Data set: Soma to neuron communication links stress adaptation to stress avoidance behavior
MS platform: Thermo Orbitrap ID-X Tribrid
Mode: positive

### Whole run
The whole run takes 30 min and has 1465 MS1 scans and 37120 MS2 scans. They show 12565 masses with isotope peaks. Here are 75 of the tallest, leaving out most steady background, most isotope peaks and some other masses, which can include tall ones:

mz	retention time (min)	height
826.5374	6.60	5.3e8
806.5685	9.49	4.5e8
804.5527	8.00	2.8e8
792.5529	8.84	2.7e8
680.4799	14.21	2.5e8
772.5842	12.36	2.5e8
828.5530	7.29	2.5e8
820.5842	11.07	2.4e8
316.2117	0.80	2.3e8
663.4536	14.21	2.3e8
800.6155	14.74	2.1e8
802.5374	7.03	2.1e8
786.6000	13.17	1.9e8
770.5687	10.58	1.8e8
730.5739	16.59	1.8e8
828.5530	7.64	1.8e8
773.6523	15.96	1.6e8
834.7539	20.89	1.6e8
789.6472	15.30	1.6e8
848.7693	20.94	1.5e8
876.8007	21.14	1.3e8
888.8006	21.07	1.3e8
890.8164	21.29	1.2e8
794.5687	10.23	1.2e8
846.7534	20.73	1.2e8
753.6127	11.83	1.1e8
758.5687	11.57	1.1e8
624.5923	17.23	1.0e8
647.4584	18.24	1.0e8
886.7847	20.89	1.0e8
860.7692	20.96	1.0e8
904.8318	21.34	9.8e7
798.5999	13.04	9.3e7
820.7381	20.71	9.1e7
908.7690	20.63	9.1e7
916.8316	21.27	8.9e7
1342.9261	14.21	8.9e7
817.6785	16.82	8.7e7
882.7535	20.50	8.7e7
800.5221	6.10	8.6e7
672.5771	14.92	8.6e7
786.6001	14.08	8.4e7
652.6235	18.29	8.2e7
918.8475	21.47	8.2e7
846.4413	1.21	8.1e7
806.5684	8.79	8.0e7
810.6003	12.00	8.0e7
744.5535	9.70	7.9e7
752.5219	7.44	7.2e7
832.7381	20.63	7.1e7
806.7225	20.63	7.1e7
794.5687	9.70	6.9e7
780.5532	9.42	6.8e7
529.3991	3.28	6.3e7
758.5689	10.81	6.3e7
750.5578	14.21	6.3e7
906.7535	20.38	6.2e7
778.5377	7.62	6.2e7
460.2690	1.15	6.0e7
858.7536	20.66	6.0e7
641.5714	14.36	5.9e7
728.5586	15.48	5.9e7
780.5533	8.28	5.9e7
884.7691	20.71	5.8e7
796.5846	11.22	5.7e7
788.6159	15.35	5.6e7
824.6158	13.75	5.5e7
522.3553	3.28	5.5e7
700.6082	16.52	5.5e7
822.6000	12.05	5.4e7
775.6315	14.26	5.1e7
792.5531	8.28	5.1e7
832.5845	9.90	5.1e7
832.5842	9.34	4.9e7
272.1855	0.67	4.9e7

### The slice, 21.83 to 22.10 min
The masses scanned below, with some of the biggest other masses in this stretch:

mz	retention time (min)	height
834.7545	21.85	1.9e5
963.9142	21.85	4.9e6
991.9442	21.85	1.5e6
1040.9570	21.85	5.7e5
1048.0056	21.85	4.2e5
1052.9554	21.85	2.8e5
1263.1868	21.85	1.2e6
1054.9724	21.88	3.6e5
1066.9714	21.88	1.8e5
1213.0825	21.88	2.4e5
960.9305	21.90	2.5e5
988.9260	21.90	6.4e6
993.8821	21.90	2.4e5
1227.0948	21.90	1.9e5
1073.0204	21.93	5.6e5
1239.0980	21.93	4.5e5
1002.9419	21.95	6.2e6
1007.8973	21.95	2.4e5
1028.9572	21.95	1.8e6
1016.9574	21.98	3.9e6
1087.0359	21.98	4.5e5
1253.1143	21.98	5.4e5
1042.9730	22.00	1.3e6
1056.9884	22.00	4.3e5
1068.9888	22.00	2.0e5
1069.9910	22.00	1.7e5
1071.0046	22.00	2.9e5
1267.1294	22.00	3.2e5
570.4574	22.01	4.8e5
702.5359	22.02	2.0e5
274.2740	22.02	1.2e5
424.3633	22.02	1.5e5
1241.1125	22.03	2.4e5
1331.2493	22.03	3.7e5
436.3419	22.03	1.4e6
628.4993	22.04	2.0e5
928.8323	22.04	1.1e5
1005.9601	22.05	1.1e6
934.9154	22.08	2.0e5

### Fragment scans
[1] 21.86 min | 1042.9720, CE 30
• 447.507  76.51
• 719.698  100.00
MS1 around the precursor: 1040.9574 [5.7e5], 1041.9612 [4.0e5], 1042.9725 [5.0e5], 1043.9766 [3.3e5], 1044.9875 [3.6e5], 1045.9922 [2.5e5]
Ion formula probably C67H128NO6+. This scan alone may not settle the call.

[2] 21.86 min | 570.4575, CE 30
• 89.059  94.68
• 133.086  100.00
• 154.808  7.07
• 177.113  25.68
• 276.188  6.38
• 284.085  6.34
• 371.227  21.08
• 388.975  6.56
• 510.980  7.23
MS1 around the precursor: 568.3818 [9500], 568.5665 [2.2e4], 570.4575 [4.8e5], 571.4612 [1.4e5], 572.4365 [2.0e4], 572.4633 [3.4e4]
Likely formula C29H60O9 ([M+NH4]+, ion C29H64NO9+). Estimated probability 0.94. Likely class: Organooxygen compounds.
Ranked candidates for C29H60O9 [M+NH4]+:
CCCCCCCCCCCC(C)OCCOCCOCCOCCOCCOCCOCCOCCO (26%)
CCCCCCCCCCCCCOCCOCCOCCOCCOCCOCCOCCOCCO (14%)
CCCCCCCCCCC(CC)OCCOCCOCCOCCOCCOCCOCCOCCO (in silico) (4%)
CCCCCCC(CCCCCC)OCCOCCOCCOCCOCCOCCOCCOCCO (in silico) (3%)
none of these (53%)
Assigned peaks:
m/z 89.059 C4H9O2+
m/z 133.086 C6H13O3+
m/z 371.227 C16H35O9+

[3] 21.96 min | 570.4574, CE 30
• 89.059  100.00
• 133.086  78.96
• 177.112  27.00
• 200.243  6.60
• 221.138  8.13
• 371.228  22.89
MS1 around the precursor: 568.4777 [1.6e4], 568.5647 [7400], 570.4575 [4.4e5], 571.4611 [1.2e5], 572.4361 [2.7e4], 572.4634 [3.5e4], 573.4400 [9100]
Likely formula C29H60O9 ([M+NH4]+, ion C29H64NO9+). Estimated probability 0.96. Likely class: Organooxygen compounds.
Ranked candidates for C29H60O9 [M+NH4]+:
CCCCCCCCCCCC(C)OCCOCCOCCOCCOCCOCCOCCOCCO (26%)
CCCCCCCCCCCCCOCCOCCOCCOCCOCCOCCOCCOCCO (14%)
CCCCCCCCCCC(CC)OCCOCCOCCOCCOCCOCCOCCOCCO (in silico) (4%)
CCCCCCC(CCCCCC)OCCOCCOCCOCCOCCOCCOCCOCCO (in silico) (3%)
none of these (53%)
Assigned peaks:
m/z 89.059 C4H9O2+
m/z 133.086 C6H13O3+
m/z 177.112 C8H17O4+
m/z 221.138 C10H21O5+
m/z 371.228 C16H35O9+

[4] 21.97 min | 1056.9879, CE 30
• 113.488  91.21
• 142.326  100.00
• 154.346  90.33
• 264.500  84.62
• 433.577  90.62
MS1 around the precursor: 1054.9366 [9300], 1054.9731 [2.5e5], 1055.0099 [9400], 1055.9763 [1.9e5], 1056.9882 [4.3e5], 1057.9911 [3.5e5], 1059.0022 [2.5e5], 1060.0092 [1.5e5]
Ion formula probably C68H130NO6+. This scan alone may not settle the call. Much of the strong signal is not assigned to this ion.

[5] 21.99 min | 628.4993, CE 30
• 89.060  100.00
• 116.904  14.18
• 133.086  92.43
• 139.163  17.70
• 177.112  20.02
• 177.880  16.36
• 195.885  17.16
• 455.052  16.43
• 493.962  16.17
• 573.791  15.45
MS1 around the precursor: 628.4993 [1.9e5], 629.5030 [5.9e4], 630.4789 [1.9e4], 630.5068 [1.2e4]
Ion formula probably C32H70NO10+. This scan alone may not settle the call. Estimated probability 0.70.
Ranked candidates for C32H66O10 [M+NH4]+:
CCCCCCCCCCCCCCOCCOCCOCCOCCOCCOCCOCCOCCOCCO (18%)
CCCCCCCCOCCOCCOCCOCCOCCOCCOCCOCCOCCOCCCCCC (4%)
CCCCCCCOCCOCCOCCOCCOCCOCCOCCOCCOCCOCCCCCCC (3%)
none of these (75%)
Assigned peaks:
m/z 89.060 C4H9O2+
m/z 133.086 C6H13O3+
m/z 177.112 C8H17O4+

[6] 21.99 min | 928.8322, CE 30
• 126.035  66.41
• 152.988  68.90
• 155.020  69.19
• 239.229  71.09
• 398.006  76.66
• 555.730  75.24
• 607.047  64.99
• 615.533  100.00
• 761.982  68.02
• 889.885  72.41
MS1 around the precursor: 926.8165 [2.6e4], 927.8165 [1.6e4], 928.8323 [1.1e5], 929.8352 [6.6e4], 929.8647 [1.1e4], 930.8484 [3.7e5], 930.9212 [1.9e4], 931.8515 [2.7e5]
Likely formula C59H106O6 ([M+NH4]+, ion C59H110NO6+). Much of the strong signal is not assigned to this ion.

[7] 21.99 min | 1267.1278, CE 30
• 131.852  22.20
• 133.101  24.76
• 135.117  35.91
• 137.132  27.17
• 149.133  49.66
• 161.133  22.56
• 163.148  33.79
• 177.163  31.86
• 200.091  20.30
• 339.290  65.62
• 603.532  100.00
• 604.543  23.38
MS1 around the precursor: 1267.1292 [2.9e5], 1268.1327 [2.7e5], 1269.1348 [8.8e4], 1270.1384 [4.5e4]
Small ions: 137.132 C10H17+, 135.117 C10H15+, 133.101 C10H13+.

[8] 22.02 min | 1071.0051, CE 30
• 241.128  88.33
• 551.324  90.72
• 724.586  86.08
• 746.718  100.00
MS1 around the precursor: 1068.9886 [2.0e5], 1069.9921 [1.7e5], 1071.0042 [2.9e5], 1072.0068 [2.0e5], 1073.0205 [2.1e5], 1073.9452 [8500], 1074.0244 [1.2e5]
Ion formula probably C69H132NO6+. Much of the strong signal is not assigned to this ion.

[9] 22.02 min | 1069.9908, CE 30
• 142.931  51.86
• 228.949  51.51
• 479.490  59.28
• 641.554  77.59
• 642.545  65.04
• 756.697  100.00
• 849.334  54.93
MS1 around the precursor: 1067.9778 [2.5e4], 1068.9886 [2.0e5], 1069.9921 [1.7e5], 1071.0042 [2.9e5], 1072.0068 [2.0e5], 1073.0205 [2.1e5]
Ion formula probably C69H130NO6+. What was isolated is the M+1 isotope of that ion.

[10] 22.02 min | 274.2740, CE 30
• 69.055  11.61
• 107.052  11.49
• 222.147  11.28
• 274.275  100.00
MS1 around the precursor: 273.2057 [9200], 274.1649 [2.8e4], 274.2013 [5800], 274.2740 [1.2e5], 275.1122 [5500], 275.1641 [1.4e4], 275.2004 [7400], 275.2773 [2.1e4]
Ion formula probably C16H36NO2+.

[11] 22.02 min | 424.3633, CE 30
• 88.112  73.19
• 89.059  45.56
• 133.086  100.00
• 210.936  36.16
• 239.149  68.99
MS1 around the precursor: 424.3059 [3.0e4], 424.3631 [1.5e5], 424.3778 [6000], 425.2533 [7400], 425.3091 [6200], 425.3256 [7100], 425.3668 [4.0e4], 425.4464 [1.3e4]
Ion formula C22H50NO6+; adduct and structure open. Estimated probability 0.93. Likely class: Organooxygen compounds.
Assigned peaks:
m/z 239.149 C10H23O6+

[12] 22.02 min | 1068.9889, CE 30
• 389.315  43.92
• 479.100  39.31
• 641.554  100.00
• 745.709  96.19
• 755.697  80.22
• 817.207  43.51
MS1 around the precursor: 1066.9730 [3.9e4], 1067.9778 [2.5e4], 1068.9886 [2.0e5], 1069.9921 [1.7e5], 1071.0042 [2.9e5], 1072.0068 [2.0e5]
Ion formula probably C69H130NO6+.

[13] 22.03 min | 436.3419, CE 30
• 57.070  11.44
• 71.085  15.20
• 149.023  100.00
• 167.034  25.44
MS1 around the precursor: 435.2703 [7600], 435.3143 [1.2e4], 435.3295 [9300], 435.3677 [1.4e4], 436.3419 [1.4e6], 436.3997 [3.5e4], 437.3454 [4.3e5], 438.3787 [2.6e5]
Likely formula C26H42O4 ([M+NH4]+, ion C26H46NO4+). Estimated probability 0.96. Likely class: Benzene and substituted derivatives.
Assigned peaks:
m/z 57.070 C4H9+
m/z 71.085 C5H11+
m/z 149.023 C8H5O3+
m/z 167.034 C8H7O4+

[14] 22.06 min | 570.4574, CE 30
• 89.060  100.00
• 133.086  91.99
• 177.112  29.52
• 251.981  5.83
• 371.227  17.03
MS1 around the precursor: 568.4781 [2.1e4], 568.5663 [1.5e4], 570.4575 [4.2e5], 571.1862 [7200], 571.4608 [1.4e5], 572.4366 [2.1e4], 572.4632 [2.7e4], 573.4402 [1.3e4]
Likely formula C29H60O9 ([M+NH4]+, ion C29H64NO9+). Estimated probability 0.96. Likely class: Organooxygen compounds.
Ranked candidates for C29H60O9 [M+NH4]+:
CCCCCCCCCCCC(C)OCCOCCOCCOCCOCCOCCOCCOCCO (26%)
CCCCCCCCCCCCCOCCOCCOCCOCCOCCOCCOCCOCCO (14%)
CCCCCCCCCCC(CC)OCCOCCOCCOCCOCCOCCOCCOCCO (in silico) (4%)
CCCCCCC(CCCCCC)OCCOCCOCCOCCOCCOCCOCCOCCO (in silico) (3%)
none of these (53%)
Assigned peaks:
m/z 89.060 C4H9O2+
m/z 133.086 C6H13O3+
m/z 177.112 C8H17O4+
m/z 371.227 C16H35O9+

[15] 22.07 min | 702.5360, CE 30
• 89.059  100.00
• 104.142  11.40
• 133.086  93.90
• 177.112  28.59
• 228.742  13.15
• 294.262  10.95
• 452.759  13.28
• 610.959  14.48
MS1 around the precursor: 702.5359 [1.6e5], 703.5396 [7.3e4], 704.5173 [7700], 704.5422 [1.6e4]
Likely formula C35H72O12 ([M+NH4]+, ion C35H76NO12+). Estimated probability 0.82. Likely class: Organooxygen compounds.
Ranked candidates for C35H72O12 [M+NH4]+:
CCCCCCCCCCCCCOCCOCCOCCOCCOCCOCCOCCOCCOCCOCCOCCO (46%)
CC(C)CCCCCCCCCCOCCOCCOCCOCCOCCOCCOCCOCCOCCOCCOCCO (4%)
none of these (50%)
Assigned peaks:
m/z 89.059 C4H9O2+
m/z 133.086 C6H13O3+
m/z 177.112 C8H17O4+

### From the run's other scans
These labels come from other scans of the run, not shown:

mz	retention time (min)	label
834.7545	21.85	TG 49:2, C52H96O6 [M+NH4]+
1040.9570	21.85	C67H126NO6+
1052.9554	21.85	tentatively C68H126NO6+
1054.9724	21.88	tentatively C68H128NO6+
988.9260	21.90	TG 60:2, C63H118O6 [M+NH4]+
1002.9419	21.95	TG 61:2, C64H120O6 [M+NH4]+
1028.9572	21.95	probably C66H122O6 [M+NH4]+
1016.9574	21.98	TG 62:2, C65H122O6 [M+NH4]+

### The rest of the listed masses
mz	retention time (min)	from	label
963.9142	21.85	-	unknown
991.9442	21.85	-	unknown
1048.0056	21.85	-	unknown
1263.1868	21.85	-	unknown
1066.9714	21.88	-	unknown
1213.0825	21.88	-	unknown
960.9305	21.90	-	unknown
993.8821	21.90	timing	probably [M+Na]+ of the molecule that gives 988.9260 (TG 60:2)
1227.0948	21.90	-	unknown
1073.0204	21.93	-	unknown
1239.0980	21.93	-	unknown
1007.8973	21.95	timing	probably [M+Na]+ of the molecule that gives 1002.9419 (TG 61:2)
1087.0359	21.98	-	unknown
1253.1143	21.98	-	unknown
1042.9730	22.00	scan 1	tentatively C67H128NO6+
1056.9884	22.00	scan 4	tentatively C68H130NO6+ (the spectrum may be mixed)
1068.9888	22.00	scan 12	tentatively C69H130NO6+
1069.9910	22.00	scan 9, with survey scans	probably an isotope peak of 1068.9888
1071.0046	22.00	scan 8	tentatively C69H132NO6+ (the spectrum may be mixed)
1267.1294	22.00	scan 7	unknown
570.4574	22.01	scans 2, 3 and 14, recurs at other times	probably C29H60O9 [M+NH4]+ (perhaps background, or a peak's tail)
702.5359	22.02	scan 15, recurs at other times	probably C35H72O12 [M+NH4]+ (perhaps background, or a peak's tail)
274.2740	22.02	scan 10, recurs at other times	tentatively C16H36NO2+ (perhaps background, or a peak's tail)
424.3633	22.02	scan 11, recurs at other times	C22H50NO6+ (perhaps background, or a peak's tail)
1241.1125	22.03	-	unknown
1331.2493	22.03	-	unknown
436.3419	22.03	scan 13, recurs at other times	probably C26H42O4 [M+NH4]+ (perhaps background, or a peak's tail)
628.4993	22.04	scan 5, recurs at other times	tentatively C32H70NO10+ (perhaps background, or a peak's tail)
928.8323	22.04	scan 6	probably C59H106O6 [M+NH4]+ (the spectrum may be mixed)
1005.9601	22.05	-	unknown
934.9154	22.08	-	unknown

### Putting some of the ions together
- At 21.90 min, 2 masses probably come from one molecule, TG 60:2 (C63H118O6): 988.9260 [M+NH4]+ and 993.8821 [M+Na]+.
- At 21.95 min, 2 masses probably come from one molecule, TG 61:2 (C64H120O6): 1002.9419 [M+NH4]+ and 1007.8973 [M+Na]+.